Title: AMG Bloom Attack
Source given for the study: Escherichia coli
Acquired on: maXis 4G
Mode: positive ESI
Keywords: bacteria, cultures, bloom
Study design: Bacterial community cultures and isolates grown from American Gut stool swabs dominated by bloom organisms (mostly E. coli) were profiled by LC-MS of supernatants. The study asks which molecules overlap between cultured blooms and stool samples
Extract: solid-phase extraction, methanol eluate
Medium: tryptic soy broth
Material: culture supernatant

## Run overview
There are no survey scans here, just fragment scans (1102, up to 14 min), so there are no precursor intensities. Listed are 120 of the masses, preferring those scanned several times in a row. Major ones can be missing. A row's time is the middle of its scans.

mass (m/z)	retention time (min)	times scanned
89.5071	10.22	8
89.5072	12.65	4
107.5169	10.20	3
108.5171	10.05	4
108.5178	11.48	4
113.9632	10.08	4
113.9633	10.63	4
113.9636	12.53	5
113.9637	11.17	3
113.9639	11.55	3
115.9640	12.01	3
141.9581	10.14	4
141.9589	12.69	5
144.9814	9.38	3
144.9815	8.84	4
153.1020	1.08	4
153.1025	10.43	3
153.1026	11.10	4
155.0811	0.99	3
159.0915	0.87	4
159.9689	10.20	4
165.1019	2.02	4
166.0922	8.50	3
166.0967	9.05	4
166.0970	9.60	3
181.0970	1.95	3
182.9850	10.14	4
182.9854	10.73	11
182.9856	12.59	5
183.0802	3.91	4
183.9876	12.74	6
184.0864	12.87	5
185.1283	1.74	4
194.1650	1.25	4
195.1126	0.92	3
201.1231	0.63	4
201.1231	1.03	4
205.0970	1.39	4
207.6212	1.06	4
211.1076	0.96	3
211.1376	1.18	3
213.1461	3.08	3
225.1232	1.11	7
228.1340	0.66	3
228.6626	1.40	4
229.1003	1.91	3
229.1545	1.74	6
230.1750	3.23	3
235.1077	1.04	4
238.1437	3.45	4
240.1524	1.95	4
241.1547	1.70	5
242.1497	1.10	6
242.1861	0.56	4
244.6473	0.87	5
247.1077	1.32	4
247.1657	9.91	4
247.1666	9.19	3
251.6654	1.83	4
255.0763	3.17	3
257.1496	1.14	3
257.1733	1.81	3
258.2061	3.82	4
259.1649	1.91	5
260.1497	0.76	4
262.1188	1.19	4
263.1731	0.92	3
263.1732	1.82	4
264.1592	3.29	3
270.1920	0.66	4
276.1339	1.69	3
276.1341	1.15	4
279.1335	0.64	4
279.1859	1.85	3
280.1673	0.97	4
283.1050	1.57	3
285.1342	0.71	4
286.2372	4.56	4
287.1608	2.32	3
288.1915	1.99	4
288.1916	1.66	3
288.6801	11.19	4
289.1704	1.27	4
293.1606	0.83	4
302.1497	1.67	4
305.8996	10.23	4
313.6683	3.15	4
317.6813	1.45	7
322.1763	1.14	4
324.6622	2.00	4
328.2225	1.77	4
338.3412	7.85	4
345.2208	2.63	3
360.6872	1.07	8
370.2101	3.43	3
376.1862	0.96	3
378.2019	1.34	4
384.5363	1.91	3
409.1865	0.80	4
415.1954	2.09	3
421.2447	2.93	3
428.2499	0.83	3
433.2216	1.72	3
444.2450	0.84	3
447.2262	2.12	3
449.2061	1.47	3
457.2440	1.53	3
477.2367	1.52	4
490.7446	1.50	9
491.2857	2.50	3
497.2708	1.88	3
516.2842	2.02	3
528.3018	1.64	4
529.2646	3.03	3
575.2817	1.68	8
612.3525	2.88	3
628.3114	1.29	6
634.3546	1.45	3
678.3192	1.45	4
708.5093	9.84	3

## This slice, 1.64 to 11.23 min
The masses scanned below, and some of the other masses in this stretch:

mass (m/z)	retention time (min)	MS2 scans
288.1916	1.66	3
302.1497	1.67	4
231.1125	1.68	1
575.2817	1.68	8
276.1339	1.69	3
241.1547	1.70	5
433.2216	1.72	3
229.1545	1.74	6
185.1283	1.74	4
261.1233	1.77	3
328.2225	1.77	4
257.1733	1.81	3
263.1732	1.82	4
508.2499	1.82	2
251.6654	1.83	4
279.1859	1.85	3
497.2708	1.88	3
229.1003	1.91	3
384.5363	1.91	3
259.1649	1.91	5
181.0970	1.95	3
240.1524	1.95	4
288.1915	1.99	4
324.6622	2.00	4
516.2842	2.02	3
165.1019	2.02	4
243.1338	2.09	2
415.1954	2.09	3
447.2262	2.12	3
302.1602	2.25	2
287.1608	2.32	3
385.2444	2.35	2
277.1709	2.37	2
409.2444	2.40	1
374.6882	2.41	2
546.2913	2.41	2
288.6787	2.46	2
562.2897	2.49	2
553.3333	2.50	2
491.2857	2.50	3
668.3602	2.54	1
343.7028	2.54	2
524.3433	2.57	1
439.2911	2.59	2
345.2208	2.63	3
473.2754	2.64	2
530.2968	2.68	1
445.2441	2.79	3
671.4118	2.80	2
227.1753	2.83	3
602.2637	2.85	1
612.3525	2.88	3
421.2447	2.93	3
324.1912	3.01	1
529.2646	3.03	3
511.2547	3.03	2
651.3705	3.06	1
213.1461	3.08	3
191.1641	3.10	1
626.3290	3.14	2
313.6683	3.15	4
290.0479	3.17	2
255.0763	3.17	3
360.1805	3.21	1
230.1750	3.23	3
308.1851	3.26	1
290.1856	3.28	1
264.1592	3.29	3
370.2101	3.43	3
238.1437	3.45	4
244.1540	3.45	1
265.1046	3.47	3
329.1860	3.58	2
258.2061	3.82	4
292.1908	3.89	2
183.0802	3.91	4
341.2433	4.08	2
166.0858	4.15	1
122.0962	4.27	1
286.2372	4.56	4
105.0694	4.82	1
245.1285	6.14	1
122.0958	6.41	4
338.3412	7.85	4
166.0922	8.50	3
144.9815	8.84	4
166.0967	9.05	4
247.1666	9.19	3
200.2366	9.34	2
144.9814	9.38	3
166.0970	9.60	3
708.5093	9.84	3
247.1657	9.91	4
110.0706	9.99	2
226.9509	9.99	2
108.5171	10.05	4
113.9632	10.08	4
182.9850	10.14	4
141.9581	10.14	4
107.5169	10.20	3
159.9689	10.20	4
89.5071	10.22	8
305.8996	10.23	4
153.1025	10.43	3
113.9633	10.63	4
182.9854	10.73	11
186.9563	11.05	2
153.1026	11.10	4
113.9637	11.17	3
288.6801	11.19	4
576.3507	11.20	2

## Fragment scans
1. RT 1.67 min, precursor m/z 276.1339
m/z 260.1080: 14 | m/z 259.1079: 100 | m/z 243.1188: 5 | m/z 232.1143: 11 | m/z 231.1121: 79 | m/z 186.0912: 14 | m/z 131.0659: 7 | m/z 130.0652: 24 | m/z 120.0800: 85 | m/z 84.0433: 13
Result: Composition C14H18N3O3+; not identified further. Confidence 1.00.
Annotated peaks:
259.1079 = C14H15N2O3+ loss of NH3
231.1121 = C13H15N2O2+ loss of CH3NO
186.0912 = C12H12NO+ loss of C2H6N2O2
130.0652 = C9H8N+
120.0800 = C8H10N+
84.0433 = C4H6NO+

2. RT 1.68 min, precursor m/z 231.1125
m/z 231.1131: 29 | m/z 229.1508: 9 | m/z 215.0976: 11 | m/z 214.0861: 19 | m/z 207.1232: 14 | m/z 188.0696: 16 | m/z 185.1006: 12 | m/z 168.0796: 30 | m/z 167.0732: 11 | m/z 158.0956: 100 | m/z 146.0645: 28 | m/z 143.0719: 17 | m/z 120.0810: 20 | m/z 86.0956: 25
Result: Composition C13H15N2O2+; not identified further. Confidence 0.99.
Ranked candidates for C13H14N2O2 [M+H]+:
Tetrahydroharman-3-carboxylic acid, CC1NC(C(=O)O)Cc2c1[nH]c1ccccc21, p=0.18
not listed, p=0.82
Annotated peaks:
231.1131 = precursor
214.0861 = C13H12NO2+ loss of NH3
188.0696 = C11H10NO2+ loss of C2H5N
168.0796 = C12H10N+ loss of CH5NO2
158.0956 = C11H12N+ loss of C2H3NO2
120.0810 = C8H10N+

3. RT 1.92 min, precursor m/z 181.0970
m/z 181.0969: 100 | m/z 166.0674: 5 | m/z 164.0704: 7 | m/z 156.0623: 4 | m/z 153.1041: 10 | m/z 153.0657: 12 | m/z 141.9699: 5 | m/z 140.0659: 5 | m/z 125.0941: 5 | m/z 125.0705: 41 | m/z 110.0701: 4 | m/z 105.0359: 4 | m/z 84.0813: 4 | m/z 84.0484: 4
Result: Composition C9H13N2O2+; not identified further. May be an in-source fragment. Confidence 0.90.
Annotated peaks:
181.0969 = precursor
164.0704 = C9H10NO2+ loss of NH3
153.0657 = C7H9N2O2+ loss of C2H4
125.0941 = C8H13O+ loss of CN2O
125.0705 = C6H9N2O+ loss of C3H4O
84.0813 = C5H10N+ loss of C4H3NO2

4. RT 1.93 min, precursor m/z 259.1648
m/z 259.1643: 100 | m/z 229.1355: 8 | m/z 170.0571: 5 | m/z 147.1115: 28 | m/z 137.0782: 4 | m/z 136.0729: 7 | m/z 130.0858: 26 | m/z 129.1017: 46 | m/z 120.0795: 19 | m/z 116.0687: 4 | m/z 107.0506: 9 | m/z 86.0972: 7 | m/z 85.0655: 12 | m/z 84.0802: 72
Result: C12H23N2O4+; most likely C12H22N2O4 as [M+H]+. No structure assigned. Confidence 0.93.
Annotated peaks:
259.1643 = precursor
147.1115 = C6H15N2O2+
130.0858 = C6H12NO2+
129.1017 = C6H13N2O+
120.0795 = C8H10N+
116.0687 = C5H10NO2+
86.0972 = C5H12N+
85.0655 = C5H9O+
84.0802 = C5H10N+

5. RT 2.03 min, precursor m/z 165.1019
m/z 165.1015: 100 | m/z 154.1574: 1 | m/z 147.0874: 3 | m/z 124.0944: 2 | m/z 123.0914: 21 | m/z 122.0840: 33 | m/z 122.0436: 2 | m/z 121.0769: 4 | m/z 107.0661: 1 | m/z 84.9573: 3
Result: C9H13N2O+; most likely C9H12N2O as [M+H]+. No structure assigned. Confidence 0.99. Likely class: Diazines.
Annotated peaks:
165.1015 = precursor
123.0914 = C7H11N2+ loss of C2H2O
121.0769 = C7H9N2+ loss of C2H4O

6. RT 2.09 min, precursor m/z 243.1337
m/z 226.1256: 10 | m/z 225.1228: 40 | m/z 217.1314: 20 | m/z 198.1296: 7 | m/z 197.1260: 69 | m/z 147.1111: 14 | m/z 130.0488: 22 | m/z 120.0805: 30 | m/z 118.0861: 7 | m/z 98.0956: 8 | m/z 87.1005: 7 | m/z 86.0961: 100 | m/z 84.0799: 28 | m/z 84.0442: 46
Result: C11H19N2O4+; most likely C11H18N2O4 as [M+H]+. No structure assigned. Confidence 0.95.
Ranked candidates for C11H18N2O4 [M+H]+:
CC(C)CC1NC(=O)C(CCC(=O)O)NC1=O, p=0.38
Pyroglutamylleucine, CC(C)CC(NC(=O)C1CCC(=O)N1)C(=O)O, p=0.06
3-(5-butan-2-yl-3,6-dioxopiperazin-2-yl)propanoic acid, CCC(C)C1NC(=O)C(CCC(=O)O)NC1=O, p=0.06
not listed, p=0.50
Annotated peaks:
225.1228 = C11H17N2O3+ loss of H2O
197.1260 = C10H17N2O2+ loss of CH2O2
147.1111 = C6H15N2O2+ loss of C5H4O2
130.0488 = C5H8NO3+
120.0805 = C8H10N+
118.0861 = C5H12NO2+
98.0956 = C6H12N+
86.0961 = C5H12N+
84.0799 = C5H10N+
84.0442 = C4H6NO+

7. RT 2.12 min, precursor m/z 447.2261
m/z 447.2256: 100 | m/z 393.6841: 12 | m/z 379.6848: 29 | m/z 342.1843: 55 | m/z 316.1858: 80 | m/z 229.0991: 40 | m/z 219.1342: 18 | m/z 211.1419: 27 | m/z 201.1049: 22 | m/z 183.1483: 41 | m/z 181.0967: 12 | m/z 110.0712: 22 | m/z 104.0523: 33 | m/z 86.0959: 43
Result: C19H35N4O6S+; most likely C19H34N4O6S as [M+H]+. No structure assigned. Confidence 0.99.
Ranked candidates for C19H34N4O6S [M+H]+:
CSCCC(N)C(=O)N1CCCC1C(=O)NC(CC(C)C)C(=O)NC(CO)C(=O)O (in silico), p=0.08
CCC(C)C(NC(=O)C1CCCN1C(=O)C(N)CCSC)C(=O)NC(CO)C(=O)O (in silico), p=0.07
not listed, p=0.85
Annotated peaks:
447.2256 = precursor
342.1843 = C16H28N3O3S+
219.1342 = C9H19N2O4+
211.1419 = C11H19N2O2+
201.1049 = C9H17N2OS+
183.1483 = C10H19N2O+
181.0967 = C9H13N2O2+
110.0712 = C5H8N3+
104.0523 = C4H10NS+
86.0959 = C5H12N+

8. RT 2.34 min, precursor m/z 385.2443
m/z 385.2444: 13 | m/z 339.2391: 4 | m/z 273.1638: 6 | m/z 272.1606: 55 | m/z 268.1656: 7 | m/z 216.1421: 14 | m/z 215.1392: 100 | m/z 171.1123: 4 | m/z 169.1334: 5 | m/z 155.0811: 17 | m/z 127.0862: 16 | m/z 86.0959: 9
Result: C18H33N4O5+; most likely C18H32N4O5 as [M+H]+. No structure assigned. Confidence 0.99. Likely class: Polypeptides.
Ranked candidates for C18H32N4O5 [M+H]+:
CCC(C)C(N)C(=O)NCC(=O)N1CCCC1C(=O)NC(C(=O)O)C(C)C (in silico), p=0.11
CC(C)CC(N)C(=O)NCC(=O)N1CCCC1C(=O)NC(C(=O)O)C(C)C (in silico), p=0.11
not listed, p=0.78
Annotated peaks:
385.2444 = precursor
339.2391 = C17H31N4O3+ loss of CH2O2
272.1606 = C12H22N3O4+
268.1656 = C13H22N3O3+
215.1392 = C10H19N2O3+
171.1123 = C8H15N2O2+
169.1334 = C9H17N2O+
155.0811 = C7H11N2O2+
127.0862 = C6H11N2O+
86.0959 = C5H12N+

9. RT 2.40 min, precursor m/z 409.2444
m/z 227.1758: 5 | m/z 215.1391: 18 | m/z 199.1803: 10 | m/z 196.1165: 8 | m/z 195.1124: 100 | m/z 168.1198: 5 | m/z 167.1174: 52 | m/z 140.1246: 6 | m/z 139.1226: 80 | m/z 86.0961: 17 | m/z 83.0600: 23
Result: C20H33N4O5+; most likely C20H32N4O5 as [M+H]+. No structure assigned. Confidence 0.98.
Ranked candidates for C20H32N4O5 [M+H]+:
CC(C)C(NC(=O)C1CCCN1C(=O)C1CCCN1C(=O)C1CCCN1)C(=O)O (in silico), p=0.07
CC(C)C(NC(=O)C1CCCN1C(=O)C1CCCN1)C(=O)N1CCCC1C(=O)O (in silico), p=0.05
not listed, p=0.88
Annotated peaks:
227.1758 = C12H23N2O2+
215.1391 = C10H19N2O3+
199.1803 = C11H23N2O+
195.1124 = C10H15N2O2+
167.1174 = C9H15N2O+
139.1226 = C8H15N2+
86.0961 = C5H12N+
83.0600 = C4H7N2+

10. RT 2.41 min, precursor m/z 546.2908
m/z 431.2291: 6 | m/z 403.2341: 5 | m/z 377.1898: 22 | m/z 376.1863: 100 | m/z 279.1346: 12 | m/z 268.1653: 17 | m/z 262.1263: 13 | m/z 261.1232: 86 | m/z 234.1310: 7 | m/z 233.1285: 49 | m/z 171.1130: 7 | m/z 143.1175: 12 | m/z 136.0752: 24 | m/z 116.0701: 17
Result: C27H40N5O7+; most likely C27H39N5O7 as [M+H]+. No structure assigned. Confidence 1.00.
Ranked candidates for C27H39N5O7 [M+H]+:
CC(N)C(=O)NC(C(=O)N1CCCC1C(=O)NC(Cc1ccc(O)cc1)C(=O)N1CCCC1C(=O)O)C(C)C, p=0.09
CCC(C)C(NC(=O)CN)C(=O)N1CCCC1C(=O)NC(Cc1ccc(O)cc1)C(=O)N1CCCC1C(=O)O (in silico), p=0.03
not listed, p=0.88
Annotated peaks:
431.2291 = C22H31N4O5+
268.1653 = C13H22N3O3+
261.1232 = C14H17N2O3+
233.1285 = C13H17N2O2+
171.1130 = C8H15N2O2+
143.1175 = C7H15N2O+
136.0752 = C8H10NO+
116.0701 = C5H10NO2+

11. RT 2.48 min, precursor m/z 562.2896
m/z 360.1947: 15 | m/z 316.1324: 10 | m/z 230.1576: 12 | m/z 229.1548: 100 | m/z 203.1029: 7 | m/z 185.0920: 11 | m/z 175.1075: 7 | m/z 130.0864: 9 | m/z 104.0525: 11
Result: C24H44N5O8S+; most likely C24H43N5O8S as [M+H]+. No structure assigned. Confidence 0.91.
Annotated peaks:
316.1324 = C13H22N3O4S+
229.1548 = C11H21N2O3+
203.1029 = C8H15N2O4+
185.0920 = C8H13N2O3+
175.1075 = C7H15N2O3+
130.0864 = C6H12NO2+
104.0525 = C4H10NS+

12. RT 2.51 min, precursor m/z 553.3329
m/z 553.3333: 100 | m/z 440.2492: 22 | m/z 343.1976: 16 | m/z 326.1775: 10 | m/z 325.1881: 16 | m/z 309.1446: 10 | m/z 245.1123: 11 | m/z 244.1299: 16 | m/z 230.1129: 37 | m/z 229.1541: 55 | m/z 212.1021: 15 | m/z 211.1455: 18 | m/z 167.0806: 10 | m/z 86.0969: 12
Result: C26H45N6O7+; most likely C26H44N6O7 as [M+H]+. No structure assigned. Confidence 0.94.
Annotated peaks:
553.3333 = precursor
325.1881 = C15H25N4O4+
309.1446 = C15H21N2O5+
244.1299 = C10H18N3O4+
230.1129 = C9H16N3O4+
229.1541 = C11H21N2O3+
212.1021 = C9H14N3O3+
167.0806 = C8H11N2O2+
86.0969 = C5H12N+

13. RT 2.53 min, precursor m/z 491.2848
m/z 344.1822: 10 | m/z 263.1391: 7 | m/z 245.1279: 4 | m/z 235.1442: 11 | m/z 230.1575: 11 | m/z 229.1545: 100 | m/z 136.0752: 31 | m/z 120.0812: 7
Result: C25H39N4O6+; most likely C25H38N4O6 as [M+H]+. No structure assigned. Confidence 0.97. Likely class: Carboxylic acids and derivatives.
Ranked candidates for C25H38N4O6 [M+H]+:
tyrosyl-l-valyl-l-prolyl-l-leucine, CC(C)CC(NC(=O)C1CCCN1C(=O)C(NC(=O)C(N)Cc1ccc(O)cc1)C(C)C)C(=O)O, p=0.46
CCC(C)C(NC(=O)C1CCCN1C(=O)C(NC(=O)C(N)Cc1ccc(O)cc1)C(C)C)C(=O)O (in silico), p=0.09
not listed, p=0.45
Annotated peaks:
263.1391 = C14H19N2O3+
245.1279 = C14H17N2O2+
235.1442 = C13H19N2O2+
229.1545 = C11H21N2O3+
136.0752 = C8H10NO+
120.0812 = C8H10N+

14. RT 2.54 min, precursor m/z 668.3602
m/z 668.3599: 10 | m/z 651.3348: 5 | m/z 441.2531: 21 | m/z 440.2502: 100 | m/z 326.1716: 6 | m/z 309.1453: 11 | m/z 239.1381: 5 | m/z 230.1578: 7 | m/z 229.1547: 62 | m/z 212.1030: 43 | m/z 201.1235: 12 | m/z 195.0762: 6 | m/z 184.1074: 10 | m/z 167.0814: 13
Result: C30H50N7O10+; most likely C30H49N7O10 as [M+H]+. No structure assigned. Confidence 0.98. Likely class: Peptidomimetics.
Annotated peaks:
668.3599 = precursor
651.3348 = C30H47N6O10+ loss of NH3
239.1381 = C12H19N2O3+
229.1547 = C11H21N2O3+
212.1030 = C9H14N3O3+
201.1235 = C9H17N2O3+
195.0762 = C9H11N2O3+
184.1074 = C8H14N3O2+
167.0814 = C8H11N2O2+

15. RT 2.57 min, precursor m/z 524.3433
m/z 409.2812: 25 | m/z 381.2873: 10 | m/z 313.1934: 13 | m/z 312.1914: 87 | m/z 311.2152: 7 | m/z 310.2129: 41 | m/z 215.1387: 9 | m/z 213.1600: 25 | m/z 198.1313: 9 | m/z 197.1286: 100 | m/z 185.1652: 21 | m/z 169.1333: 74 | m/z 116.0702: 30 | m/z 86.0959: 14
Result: C26H46N5O6+; most likely C26H45N5O6 as [M+H]+. No structure assigned. Confidence 0.98.
Ranked candidates for C26H45N5O6 [M+H]+:
CC(C)CC(NC(=O)C(N)C(C)C)C(=O)N1CCCC1C(=O)NC(C(=O)N1CCCC1C(=O)O)C(C)C, p=0.45
CCC(C)C(NC(=O)C(N)C(C)C)C(=O)N1CCCC1C(=O)NC(C(=O)N1CCCC1C(=O)O)C(C)C (in silico), p=0.05
not listed, p=0.50
Annotated peaks:
409.2812 = C21H37N4O4+
312.1914 = C15H26N3O4+
310.2129 = C16H28N3O3+
215.1387 = C10H19N2O3+
213.1600 = C11H21N2O2+
197.1286 = C10H17N2O2+
185.1652 = C10H21N2O+
169.1333 = C9H17N2O+
116.0702 = C5H10NO2+
86.0959 = C5H12N+

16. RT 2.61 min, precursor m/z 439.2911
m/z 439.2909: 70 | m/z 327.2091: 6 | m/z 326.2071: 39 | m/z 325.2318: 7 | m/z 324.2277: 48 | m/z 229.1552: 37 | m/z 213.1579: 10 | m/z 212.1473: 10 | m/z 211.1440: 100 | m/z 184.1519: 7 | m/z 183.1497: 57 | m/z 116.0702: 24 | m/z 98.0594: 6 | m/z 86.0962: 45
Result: C22H39N4O5+; most likely C22H38N4O5 as [M+H]+. No structure assigned. Confidence 0.97.
Ranked candidates for C22H38N4O5 [M+H]+:
CC(C)CC(N)C(=O)N1CCCC1C(=O)NC(CC(C)C)C(=O)N1CCCC1C(=O)O (in silico), p=0.07
CCC(C)C(N)C(=O)N1CCCC1C(=O)NC(CC(C)C)C(=O)N1CCCC1C(=O)O (in silico), p=0.04
CCC(C)C(NC(=O)C1CCCN1C(=O)C(N)CC(C)C)C(=O)N1CCCC1C(=O)O (in silico), p=0.03
not listed, p=0.86
Annotated peaks:
439.2909 = precursor
326.2071 = C16H28N3O4+
324.2277 = C17H30N3O3+
229.1552 = C11H21N2O3+
213.1579 = C11H21N2O2+
211.1440 = C11H19N2O2+
183.1497 = C10H19N2O+
116.0702 = C5H10NO2+
98.0594 = C5H8NO+
86.0962 = C5H12N+

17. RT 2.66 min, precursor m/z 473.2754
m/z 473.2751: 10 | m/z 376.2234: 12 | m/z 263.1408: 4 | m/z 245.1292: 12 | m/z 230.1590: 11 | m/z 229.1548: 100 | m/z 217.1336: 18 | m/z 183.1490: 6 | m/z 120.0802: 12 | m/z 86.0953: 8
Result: C25H37N4O5+; most likely C25H36N4O5 as [M+H]+. No structure assigned. Confidence 0.99. Likely class: Polypeptides.
Ranked candidates for C25H36N4O5 [M+H]+:
CCC(C)C(NC(=O)C1CCCN1C(=O)C(Cc1ccccc1)NC(=O)C1CCCN1)C(=O)O (in silico), p=0.19
CC(C)CC(NC(=O)C1CCCN1C(=O)C(Cc1ccccc1)NC(=O)C1CCCN1)C(=O)O (in silico), p=0.03
not listed, p=0.78
Annotated peaks:
473.2751 = precursor
376.2234 = C20H30N3O4+ loss of C5H7NO
229.1548 = C11H21N2O3+
217.1336 = C13H17N2O+
183.1490 = C10H19N2O+
120.0802 = C8H10N+
86.0953 = C5H12N+

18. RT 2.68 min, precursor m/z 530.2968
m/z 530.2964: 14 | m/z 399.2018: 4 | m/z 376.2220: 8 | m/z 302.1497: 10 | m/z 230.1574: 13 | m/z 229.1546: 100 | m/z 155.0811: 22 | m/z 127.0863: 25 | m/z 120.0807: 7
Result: C27H40N5O6+; most likely C27H39N5O6 as [M+H]+. No structure assigned. Confidence 0.99. Likely class: Polypeptides.
Ranked candidates for C27H39N5O6 [M+H]+:
CCC(C)C(NC(=O)C1CCCN1C(=O)C(Cc1ccccc1)NC(=O)C1CCCN1C(=O)CN)C(=O)O, p=0.49
CC(C)CC(NC(=O)C1CCCN1C(=O)C(Cc1ccccc1)NC(=O)C1CCCN1C(=O)CN)C(=O)O, p=0.21
not listed, p=0.30
Annotated peaks:
530.2964 = precursor
302.1497 = C16H20N3O3+
229.1546 = C11H21N2O3+
155.0811 = C7H11N2O2+
127.0863 = C6H11N2O+
120.0807 = C8H10N+

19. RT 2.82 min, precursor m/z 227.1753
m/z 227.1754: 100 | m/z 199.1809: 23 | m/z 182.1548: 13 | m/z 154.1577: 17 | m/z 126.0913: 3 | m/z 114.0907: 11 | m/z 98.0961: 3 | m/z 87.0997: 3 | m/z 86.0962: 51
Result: C12H23N2O2+; most likely C12H22N2O2 as [M+H]+. No structure assigned. Confidence 0.97. Likely class: Carboxylic acids and derivatives.
Ranked candidates for C12H22N2O2 [M+H]+:
Cyclo(L-leucyl-leucyl), CC(C)CC1NC(=O)C(CC(C)C)NC1=O, p=0.51
Cyclo-(Leu-Ile), CCC(C)C1N=C(O)C(CC(C)C)N=C1O, p=0.04
not listed, p=0.45
Annotated peaks:
227.1754 = precursor
199.1809 = C11H23N2O+ loss of CO
182.1548 = C11H20NO+ loss of CH3NO
154.1577 = C10H20N+ loss of C2H3NO2
126.0913 = C7H12NO+
114.0907 = C6H12NO+
98.0961 = C6H12N+
86.0962 = C5H12N+

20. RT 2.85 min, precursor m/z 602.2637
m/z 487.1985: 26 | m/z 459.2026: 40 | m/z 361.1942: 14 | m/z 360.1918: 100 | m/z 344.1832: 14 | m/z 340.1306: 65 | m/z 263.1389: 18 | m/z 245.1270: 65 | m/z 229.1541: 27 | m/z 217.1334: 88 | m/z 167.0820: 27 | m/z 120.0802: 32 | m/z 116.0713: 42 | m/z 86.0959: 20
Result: C29H40N5O7S+; most likely C29H39N5O7S as [M+H]+. No structure assigned. Confidence 0.98.
Ranked candidates for C29H39N5O7S [M+H]+:
CSCCC(NC(=O)C1CCC(=O)N1)C(=O)N1CCCC1C(=O)NC(Cc1ccccc1)C(=O)N1CCCC1C(=O)O (in silico), p=0.21
not listed, p=0.79
Annotated peaks:
245.1270 = C14H17N2O2+
229.1541 = C11H21N2O3+
217.1334 = C13H17N2O+
167.0820 = C8H11N2O2+
120.0802 = C8H10N+
116.0713 = C5H10NO2+
86.0959 = C5H12N+

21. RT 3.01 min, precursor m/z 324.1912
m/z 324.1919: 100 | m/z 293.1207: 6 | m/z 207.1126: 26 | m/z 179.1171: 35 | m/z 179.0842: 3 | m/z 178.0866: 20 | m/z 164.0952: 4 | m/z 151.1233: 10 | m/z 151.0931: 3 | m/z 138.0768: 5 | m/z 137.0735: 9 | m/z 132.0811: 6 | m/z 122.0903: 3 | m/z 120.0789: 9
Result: Composition C16H26N3O4+; not identified further. Confidence 0.95.
Annotated peaks:
324.1919 = precursor
207.1126 = C11H15N2O2+
179.1171 = C10H15N2O+
179.0842 = C14H11+
178.0866 = C10H12NO2+
151.1233 = C9H15N2+
138.0768 = C4H12NO4+
132.0811 = C9H10N+
120.0789 = C8H10N+

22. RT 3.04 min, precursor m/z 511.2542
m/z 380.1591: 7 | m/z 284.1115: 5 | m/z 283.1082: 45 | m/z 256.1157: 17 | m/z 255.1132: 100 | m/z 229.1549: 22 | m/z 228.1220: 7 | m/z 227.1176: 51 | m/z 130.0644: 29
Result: C27H35N4O6+; most likely C27H34N4O6 as [M+H]+. No structure assigned. Confidence 0.94.
Annotated peaks:
380.1591 = C21H22N3O4+
283.1082 = C16H15N2O3+
255.1132 = C15H15N2O2+
229.1549 = C11H21N2O3+
227.1176 = C14H15N2O+
130.0644 = C9H8N+

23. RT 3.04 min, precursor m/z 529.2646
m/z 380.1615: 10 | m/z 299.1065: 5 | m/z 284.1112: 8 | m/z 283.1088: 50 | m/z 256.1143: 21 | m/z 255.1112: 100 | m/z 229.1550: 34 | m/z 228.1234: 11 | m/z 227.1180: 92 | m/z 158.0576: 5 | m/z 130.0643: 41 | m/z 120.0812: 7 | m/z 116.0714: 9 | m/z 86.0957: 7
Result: Composition C27H37N4O7+; not identified further. Another ion of the same compound would help confirm this. Confidence 0.93.
Annotated peaks:
255.1112 = C15H15N2O2+
229.1550 = C11H21N2O3+
227.1180 = C14H15N2O+
130.0643 = C9H8N+
120.0812 = C8H10N+
116.0714 = C5H10NO2+
86.0957 = C5H12N+

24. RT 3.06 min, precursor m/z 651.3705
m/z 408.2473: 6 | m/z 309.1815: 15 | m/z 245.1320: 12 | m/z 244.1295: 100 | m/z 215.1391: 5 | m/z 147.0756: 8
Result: C31H51N6O9+; most likely C31H50N6O9 as [M+H]+. No structure assigned. Confidence 0.92.
Annotated peaks:
244.1295 = C10H18N3O4+
215.1391 = C10H19N2O3+
147.0756 = C5H11N2O3+

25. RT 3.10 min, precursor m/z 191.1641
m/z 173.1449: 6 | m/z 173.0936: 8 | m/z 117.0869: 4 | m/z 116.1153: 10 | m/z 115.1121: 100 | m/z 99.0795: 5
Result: C10H23O3+; most likely C10H22O3 as [M+H]+. No structure assigned. Confidence 0.97.
Ranked candidates for C10H22O3 [M+H]+:
1-(1-butoxypropan-2-yloxy)propan-2-ol, CCCCOCC(C)OCC(C)O, p=0.30
not listed, p=0.70
Annotated peaks:
115.1121 = C7H15O+ loss of C3H8O2
99.0795 = C6H11O+

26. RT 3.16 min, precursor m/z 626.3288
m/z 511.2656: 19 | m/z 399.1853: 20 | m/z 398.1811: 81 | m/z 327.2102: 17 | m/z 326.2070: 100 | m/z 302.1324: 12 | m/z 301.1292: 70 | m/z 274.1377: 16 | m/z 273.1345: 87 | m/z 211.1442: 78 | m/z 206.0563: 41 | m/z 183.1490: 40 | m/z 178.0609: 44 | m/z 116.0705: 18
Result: C31H44N7O7+; most likely C31H43N7O7 as [M+H]+. No structure assigned. Confidence 0.96. Likely class: Carboxylic acids and derivatives.
Annotated peaks:
211.1442 = C11H19N2O2+
206.0563 = C9H8N3O3+
183.1490 = C10H19N2O+
178.0609 = C8H8N3O2+
116.0705 = C5H10NO2+

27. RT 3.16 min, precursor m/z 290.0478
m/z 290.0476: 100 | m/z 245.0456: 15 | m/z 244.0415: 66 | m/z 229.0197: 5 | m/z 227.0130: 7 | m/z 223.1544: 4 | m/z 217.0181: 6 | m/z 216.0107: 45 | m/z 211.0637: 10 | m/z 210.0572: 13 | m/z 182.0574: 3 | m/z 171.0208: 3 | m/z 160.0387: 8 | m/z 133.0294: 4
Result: C14H12NO4S+; most likely C14H11NO4S as [M+H]+. No structure assigned. Confidence 0.95.
Ranked candidates for C14H11NO4S [M+H]+:
O=C1C2=C(SCCC(C(=O)O)N2)C(=O)c2ccccc21 (in silico), p=0.20
not listed, p=0.80
Annotated peaks:
290.0476 = precursor
244.0415 = C13H10NO2S+ loss of CH2O2
216.0107 = C11H6NO2S+ loss of C3H6O2
160.0387 = C9H6NO2+
133.0294 = C8H5O2+

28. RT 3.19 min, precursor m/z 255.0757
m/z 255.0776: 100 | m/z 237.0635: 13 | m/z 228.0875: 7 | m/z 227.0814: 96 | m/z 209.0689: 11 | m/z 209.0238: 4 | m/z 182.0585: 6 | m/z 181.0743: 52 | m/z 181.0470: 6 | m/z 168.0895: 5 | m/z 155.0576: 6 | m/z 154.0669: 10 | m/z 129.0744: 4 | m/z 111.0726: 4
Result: C14H11N2O3+; most likely C14H10N2O3 as [M+H]+. No structure assigned. Confidence 0.94.
Ranked candidates for C14H10N2O3 [M+H]+:
9H-Pyrido(3,4-b)indole-3-carboxylic acid, 1-acetyl-, CC(=O)c1nc(C(=O)O)cc2c1[nH]c1ccccc12, p=0.15
O=C(O)c1cc2c([nH]c3ccccc32)c(C=CO)n1 (in silico), p=0.10
not listed, p=0.75
Annotated peaks:
255.0776 = precursor
237.0635 = C14H9N2O2+ loss of H2O
227.0814 = C13H11N2O2+ loss of CO
209.0689 = C13H9N2O+ loss of CH2O2
182.0585 = C12H8NO+ loss of C2H3NO2
181.0743 = C12H9N2+ loss of C2H2O3

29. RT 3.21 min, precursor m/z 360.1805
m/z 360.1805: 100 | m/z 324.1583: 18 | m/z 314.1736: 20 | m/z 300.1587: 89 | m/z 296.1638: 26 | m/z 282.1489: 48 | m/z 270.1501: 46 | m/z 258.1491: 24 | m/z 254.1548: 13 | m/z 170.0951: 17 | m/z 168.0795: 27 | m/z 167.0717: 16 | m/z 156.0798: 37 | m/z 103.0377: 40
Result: C20H26NO5+; most likely C20H25NO5 as [M+H]+. No structure assigned. Confidence 0.94.
Annotated peaks:
360.1805 = precursor
324.1583 = C20H22NO3+ loss of 2 H2O
314.1736 = C19H24NO3+ loss of CH2O2
300.1587 = C18H22NO3+ loss of C2H4O2
296.1638 = C19H22NO2+ loss of CH2O2 + H2O
282.1489 = C18H20NO2+ loss of C2H6O3
270.1501 = C17H20NO2+ loss of C3H6O3
258.1491 = C16H20NO2+
254.1548 = C17H20NO+
170.0951 = C12H12N+
168.0795 = C12H10N+
156.0798 = C11H10N+
103.0377 = C4H7O3+

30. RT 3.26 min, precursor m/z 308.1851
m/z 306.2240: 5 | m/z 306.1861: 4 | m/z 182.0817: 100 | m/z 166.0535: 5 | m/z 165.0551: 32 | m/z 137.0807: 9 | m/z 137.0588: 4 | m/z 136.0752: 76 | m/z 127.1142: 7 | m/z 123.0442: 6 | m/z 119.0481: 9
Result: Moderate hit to Tyr-C8:0, CCCCCCCC(=O)NC(Cc1ccc(O)cc1)C(=O)O; C17H25NO4 as [M+H]+. The formula is firmer than the structure.
Annotated peaks:
182.0817 = C9H12NO3+
165.0551 = C9H9O3+
136.0752 = C8H10NO+
123.0442 = C7H7O2+
119.0481 = C8H7O+

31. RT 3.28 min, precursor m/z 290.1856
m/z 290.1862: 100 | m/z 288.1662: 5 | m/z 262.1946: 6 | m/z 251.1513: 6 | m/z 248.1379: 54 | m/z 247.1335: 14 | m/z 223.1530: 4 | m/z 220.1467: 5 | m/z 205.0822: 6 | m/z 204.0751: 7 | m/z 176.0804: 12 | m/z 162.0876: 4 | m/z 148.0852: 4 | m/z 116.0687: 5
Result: Composition C16H24N3O2+; not identified further. Confidence 0.93.
Annotated peaks:
290.1862 = precursor
248.1379 = C13H18N3O2+ loss of C3H6
204.0751 = C10H10N3O2+ loss of C6H14
176.0804 = C9H10N3O+
148.0852 = C8H10N3+
116.0687 = C5H10NO2+

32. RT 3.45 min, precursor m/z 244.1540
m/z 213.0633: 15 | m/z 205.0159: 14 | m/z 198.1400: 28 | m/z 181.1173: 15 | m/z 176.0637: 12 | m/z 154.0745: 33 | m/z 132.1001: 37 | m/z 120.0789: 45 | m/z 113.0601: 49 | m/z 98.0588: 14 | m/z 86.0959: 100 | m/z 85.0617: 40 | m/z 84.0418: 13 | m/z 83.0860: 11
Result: Composition C12H22NO4+; not identified further. Confidence 0.96.
Annotated peaks:
132.1001 = C6H14NO2+
120.0789 = C8H10N+
113.0601 = C6H9O2+
98.0588 = C5H8NO+
86.0959 = C5H12N+
83.0860 = C6H11+

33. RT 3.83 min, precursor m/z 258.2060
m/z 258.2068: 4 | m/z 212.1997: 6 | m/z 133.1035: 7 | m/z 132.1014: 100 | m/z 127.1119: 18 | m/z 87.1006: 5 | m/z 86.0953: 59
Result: C14H28NO3+; most likely C14H27NO3 as [M+H]+. No structure assigned. Confidence 1.00.
Ranked candidates for C14H27NO3 [M+H]+:
Leu-C8:0, CCCCCCCC(=O)NC(CC(C)C)C(=O)O, p=0.14
3-methyl-2-(octanoylamino)pentanoic acid, CCCCCCCC(=O)NC(C(=O)O)C(C)CC (in silico), p=0.06
not listed, p=0.80
Annotated peaks:
258.2068 = precursor
212.1997 = C13H26NO+ loss of CH2O2
132.1014 = C6H14NO2+
127.1119 = C8H15O+
86.0953 = C5H12N+

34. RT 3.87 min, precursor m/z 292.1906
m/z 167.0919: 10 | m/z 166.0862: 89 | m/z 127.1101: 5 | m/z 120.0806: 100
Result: Phe-C8:0, C17H25NO3, [M+H]+, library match (level 2). SMILES c1(CC(NC(=O)CCCCCCC)C(=O)O)ccccc1 A positional isomer or stereoisomer could give the same spectrum.
Annotated peaks:
166.0862 = C9H12NO2+ (*NC(Cc1ccccc1)C(=O)O)
127.1101 = C8H15O+ (*C(=O)CCCCCCC)
120.0806 = C8H10N+ phenylalanine immonium

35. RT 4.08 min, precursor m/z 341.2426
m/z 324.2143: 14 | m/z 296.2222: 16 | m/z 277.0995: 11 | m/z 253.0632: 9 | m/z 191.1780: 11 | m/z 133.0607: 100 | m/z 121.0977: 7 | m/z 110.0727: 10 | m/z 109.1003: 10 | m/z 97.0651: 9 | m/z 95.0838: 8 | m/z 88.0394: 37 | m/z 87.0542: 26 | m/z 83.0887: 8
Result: Tentative: FA 14:1 amide of asparagine (C18H32N2O4, [M+H]+). The chain is known only by its carbons and double bonds.
Annotated peaks:
324.2143 = C18H30NO4+ loss of NH3
296.2222 = C17H30NO3+ loss of CH3NO
191.1780 = C14H23+
133.0607 = C4H9N2O3+
121.0977 = C4H13N2O2+
109.1003 = C8H13+
97.0651 = C6H9O+
95.0838 = C7H11+
88.0394 = C3H6NO2+
87.0542 = C3H7N2O+

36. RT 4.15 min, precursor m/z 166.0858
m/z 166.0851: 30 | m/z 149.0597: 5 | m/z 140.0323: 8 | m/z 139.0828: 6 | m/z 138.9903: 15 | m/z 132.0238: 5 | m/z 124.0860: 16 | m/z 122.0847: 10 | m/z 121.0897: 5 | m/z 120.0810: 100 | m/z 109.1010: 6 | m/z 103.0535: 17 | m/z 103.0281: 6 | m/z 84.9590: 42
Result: C9H12NO2+; most likely C9H11NO2 as [M+H]+. No structure assigned. Confidence 0.96.
Ranked candidates for C9H11NO2 [M+H]+:
Phenylalanine, NC(Cc1ccccc1)C(=O)O, p=0.16
not listed, p=0.84
Annotated peaks:
166.0851 = precursor
149.0597 = C9H9O2+ loss of NH3
120.0810 = C8H10N+ loss of CH2O2
103.0535 = C8H7+ loss of CH5NO2

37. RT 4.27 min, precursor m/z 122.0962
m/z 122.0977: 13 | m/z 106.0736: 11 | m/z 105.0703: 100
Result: Composition C8H12N+; not identified further. Confidence 1.00.
Annotated peaks:
122.0977 = precursor
105.0703 = C8H9+ loss of NH3

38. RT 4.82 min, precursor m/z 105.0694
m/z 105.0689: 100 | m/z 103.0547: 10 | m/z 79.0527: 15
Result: Composition C8H9+; not identified further. Confidence 1.00.
Ranked candidates for C8H10O [M+H-H2O]+:
1-Phenylethanol, CC(O)c1ccccc1, p=0.29
1-ethenylcyclohexa-2,4-dien-1-ol, C=CC1(O)C=CC=CC1, p=0.04
not listed, p=0.67
Annotated peaks:
105.0689 = precursor
79.0527 = C6H7+ loss of C2H2

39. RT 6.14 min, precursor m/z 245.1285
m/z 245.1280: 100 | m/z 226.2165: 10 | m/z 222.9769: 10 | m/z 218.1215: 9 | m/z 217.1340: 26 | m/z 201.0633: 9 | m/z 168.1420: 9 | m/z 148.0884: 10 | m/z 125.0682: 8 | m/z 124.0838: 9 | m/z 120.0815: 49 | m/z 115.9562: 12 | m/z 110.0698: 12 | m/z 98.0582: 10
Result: Composition C14H17N2O2+; not identified further. Confidence 0.94.
Ranked candidates for C14H16N2O2 [M+H]+:
cyclo(L-Phe-D-Pro), O=C1NC(Cc2ccccc2)C(=O)N2CCCC12, p=0.15
not listed, p=0.85
Annotated peaks:
245.1280 = precursor
217.1340 = C13H17N2O+ loss of CO
201.0633 = C11H9N2O2+ loss of C3H8
120.0815 = C8H10N+
98.0582 = C5H8NO+

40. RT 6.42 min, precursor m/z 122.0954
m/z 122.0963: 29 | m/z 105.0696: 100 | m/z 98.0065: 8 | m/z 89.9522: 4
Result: Composition C8H12N+; not identified further. Confidence 1.00.
Annotated peaks:
122.0963 = precursor
105.0696 = C8H9+ loss of NH3

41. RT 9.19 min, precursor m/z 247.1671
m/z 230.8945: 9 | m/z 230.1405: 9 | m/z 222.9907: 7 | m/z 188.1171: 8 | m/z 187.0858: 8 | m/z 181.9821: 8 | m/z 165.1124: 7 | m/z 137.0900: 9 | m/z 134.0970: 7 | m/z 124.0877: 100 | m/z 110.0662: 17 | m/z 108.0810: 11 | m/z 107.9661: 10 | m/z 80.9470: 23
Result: Composition C12H19N6+; not identified further. Confidence 0.92.
Annotated peaks:
230.1405 = C12H16N5+ loss of NH3
188.1171 = C11H14N3+ loss of CH5N3
165.1124 = C8H13N4+ loss of C4H6N2
134.0970 = C9H12N+
124.0877 = C6H10N3+
108.0810 = C7H10N+

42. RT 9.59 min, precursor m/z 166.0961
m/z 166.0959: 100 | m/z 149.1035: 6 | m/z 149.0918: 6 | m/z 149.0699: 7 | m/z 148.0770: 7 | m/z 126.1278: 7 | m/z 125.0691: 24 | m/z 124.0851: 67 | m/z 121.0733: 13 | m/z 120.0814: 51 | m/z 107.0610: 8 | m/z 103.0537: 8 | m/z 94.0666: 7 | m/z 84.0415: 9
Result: Composition C8H12N3O+; not identified further. Confidence 0.94.
Annotated peaks:
166.0959 = precursor
149.0699 = C8H9N2O+ loss of NH3
125.0691 = C6H9N2O+ loss of C2H3N
124.0851 = C6H10N3+ loss of C2H2O
107.0610 = C6H7N2+ loss of C2H5NO
94.0666 = C6H8N+ loss of C2H4N2O

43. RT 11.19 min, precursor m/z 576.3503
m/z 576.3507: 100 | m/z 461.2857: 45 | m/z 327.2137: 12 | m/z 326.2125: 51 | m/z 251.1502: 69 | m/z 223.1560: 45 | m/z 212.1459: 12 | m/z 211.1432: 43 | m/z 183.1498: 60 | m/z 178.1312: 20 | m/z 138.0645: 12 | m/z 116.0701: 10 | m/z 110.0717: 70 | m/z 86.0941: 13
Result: C28H46N7O6+; most likely C28H45N7O6 as [M+H]+. No structure assigned. Confidence 0.96.
Ranked candidates for C28H45N7O6 [M+H]+:
CC(C)CC(NC(=O)C1CCCN1C(=O)C(CC(C)C)NC(=O)C(N)Cc1cnc[nH]1)C(=O)N1CCCC1C(=O)O, p=0.13
CCC(C)C(NC(=O)C1CCCN1C(=O)C(NC(=O)C(N)Cc1cnc[nH]1)C(C)CC)C(=O)N1CCCC1C(=O)O (in silico), p=0.04
CCC(C)C(NC(=O)C(N)Cc1cnc[nH]1)C(=O)N1CCCC1C(=O)NC(CC(C)C)C(=O)N1CCCC1C(=O)O (in silico), p=0.03
not listed, p=0.80
Annotated peaks:
576.3507 = precursor
211.1432 = C11H19N2O2+
183.1498 = C10H19N2O+
116.0701 = C5H10NO2+
110.0717 = C5H8N3+

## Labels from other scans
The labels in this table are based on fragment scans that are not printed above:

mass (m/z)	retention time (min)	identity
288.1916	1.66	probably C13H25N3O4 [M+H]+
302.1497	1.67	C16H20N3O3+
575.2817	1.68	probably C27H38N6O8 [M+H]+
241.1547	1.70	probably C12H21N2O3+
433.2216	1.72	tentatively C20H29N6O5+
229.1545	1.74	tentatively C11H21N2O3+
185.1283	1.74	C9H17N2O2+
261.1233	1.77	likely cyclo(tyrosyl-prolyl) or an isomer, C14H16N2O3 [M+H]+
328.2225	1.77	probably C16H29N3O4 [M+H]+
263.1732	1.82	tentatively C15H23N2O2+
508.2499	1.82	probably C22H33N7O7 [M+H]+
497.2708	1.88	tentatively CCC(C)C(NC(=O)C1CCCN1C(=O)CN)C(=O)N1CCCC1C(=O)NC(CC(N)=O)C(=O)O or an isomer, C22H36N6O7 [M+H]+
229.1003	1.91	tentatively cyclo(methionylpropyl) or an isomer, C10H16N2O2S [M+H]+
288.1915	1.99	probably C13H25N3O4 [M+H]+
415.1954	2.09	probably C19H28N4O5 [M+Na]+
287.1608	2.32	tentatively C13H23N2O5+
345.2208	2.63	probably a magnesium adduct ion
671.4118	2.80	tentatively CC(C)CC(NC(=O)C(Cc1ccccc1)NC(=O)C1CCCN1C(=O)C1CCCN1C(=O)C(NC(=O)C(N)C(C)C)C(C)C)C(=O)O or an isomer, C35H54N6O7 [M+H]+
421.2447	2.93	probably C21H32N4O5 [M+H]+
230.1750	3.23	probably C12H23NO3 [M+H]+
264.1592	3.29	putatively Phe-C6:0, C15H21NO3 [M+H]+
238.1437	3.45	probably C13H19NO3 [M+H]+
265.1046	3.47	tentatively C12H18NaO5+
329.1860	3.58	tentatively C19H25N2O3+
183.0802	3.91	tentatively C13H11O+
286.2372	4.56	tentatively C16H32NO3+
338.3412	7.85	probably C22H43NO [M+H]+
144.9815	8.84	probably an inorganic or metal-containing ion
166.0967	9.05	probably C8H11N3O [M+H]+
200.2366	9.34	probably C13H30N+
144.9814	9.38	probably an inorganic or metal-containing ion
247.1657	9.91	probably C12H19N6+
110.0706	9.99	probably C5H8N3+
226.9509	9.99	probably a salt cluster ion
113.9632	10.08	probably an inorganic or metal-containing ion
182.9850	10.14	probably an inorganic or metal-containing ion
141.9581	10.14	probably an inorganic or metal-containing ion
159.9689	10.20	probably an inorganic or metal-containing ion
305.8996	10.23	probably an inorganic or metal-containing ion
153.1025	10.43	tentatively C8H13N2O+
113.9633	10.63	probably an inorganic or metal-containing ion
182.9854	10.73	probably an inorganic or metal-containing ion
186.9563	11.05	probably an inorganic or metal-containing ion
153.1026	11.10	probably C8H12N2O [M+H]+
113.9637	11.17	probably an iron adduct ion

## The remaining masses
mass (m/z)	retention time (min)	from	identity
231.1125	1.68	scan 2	C13H15N2O2+
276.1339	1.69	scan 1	C14H18N3O3+
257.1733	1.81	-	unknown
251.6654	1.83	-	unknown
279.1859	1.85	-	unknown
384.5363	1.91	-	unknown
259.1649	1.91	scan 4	probably C12H22N2O4 [M+H]+
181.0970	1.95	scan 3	C9H13N2O2+
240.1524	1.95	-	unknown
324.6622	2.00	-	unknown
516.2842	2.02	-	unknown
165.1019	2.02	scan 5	probably C9H12N2O [M+H]+
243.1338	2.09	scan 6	probably C11H18N2O4 [M+H]+
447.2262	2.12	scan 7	probably C19H34N4O6S [M+H]+
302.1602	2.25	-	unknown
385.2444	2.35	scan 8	probably C18H32N4O5 [M+H]+
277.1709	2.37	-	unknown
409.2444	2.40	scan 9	probably C20H32N4O5 [M+H]+
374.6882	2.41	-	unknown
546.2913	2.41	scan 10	probably C27H39N5O7 [M+H]+
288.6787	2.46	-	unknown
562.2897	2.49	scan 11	probably C24H43N5O8S [M+H]+
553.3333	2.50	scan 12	probably C26H44N6O7 [M+H]+
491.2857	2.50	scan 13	probably C25H38N4O6 [M+H]+
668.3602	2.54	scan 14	probably C30H49N7O10 [M+H]+
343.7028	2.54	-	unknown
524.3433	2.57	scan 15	probably C26H45N5O6 [M+H]+
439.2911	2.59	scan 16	probably C22H38N4O5 [M+H]+
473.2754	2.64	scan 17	probably C25H36N4O5 [M+H]+
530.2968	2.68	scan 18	probably C27H39N5O6 [M+H]+
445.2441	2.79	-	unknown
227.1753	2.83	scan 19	probably C12H22N2O2 [M+H]+
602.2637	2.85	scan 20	probably C29H39N5O7S [M+H]+
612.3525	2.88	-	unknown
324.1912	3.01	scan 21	C16H26N3O4+
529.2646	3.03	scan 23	probably C27H37N4O7+
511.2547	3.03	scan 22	probably C27H34N4O6 [M+H]+
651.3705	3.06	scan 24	probably C31H50N6O9 [M+H]+
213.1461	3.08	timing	probably [M+Na]+ of the molecule that gives 191.1641 (C10H22O3)
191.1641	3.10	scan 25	probably C10H22O3 [M+H]+
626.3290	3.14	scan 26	probably C31H43N7O7 [M+H]+
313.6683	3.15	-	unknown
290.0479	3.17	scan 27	probably C14H11NO4S [M+H]+
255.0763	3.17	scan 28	probably C14H10N2O3 [M+H]+
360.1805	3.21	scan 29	probably C20H25NO5 [M+H]+
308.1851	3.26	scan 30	tentatively Tyr-C8:0 or an isomer, C17H25NO4 [M+H]+
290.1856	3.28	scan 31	C16H24N3O2+
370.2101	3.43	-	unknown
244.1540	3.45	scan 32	C12H22NO4+
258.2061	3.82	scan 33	probably C14H27NO3 [M+H]+
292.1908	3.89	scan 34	putatively Phe-C8:0, C17H25NO3 [M+H]+
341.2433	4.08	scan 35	tentatively FA 14:1 amide of asparagine or an isomer, C18H32N2O4 [M+H]+
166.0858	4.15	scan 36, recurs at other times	probably C9H11NO2 [M+H]+ (perhaps background, or a peak's tail)
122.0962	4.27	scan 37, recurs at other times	C8H12N+ (perhaps background, or a peak's tail)
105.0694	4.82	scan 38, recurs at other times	C8H9+ (perhaps background, or a peak's tail)
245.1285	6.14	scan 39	C14H17N2O2+
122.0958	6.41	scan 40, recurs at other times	C8H12N+ (perhaps background, or a peak's tail)
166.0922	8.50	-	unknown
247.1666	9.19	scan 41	C12H19N6+
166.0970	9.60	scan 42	C8H12N3O+
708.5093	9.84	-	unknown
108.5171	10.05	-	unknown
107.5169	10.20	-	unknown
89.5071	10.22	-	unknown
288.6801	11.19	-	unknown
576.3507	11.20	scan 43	probably C28H45N7O6 [M+H]+

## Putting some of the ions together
- At 3.10 min, 2 masses probably come from one molecule, C10H22O3: 191.1641 [M+H]+ and 213.1461 [M+Na]+.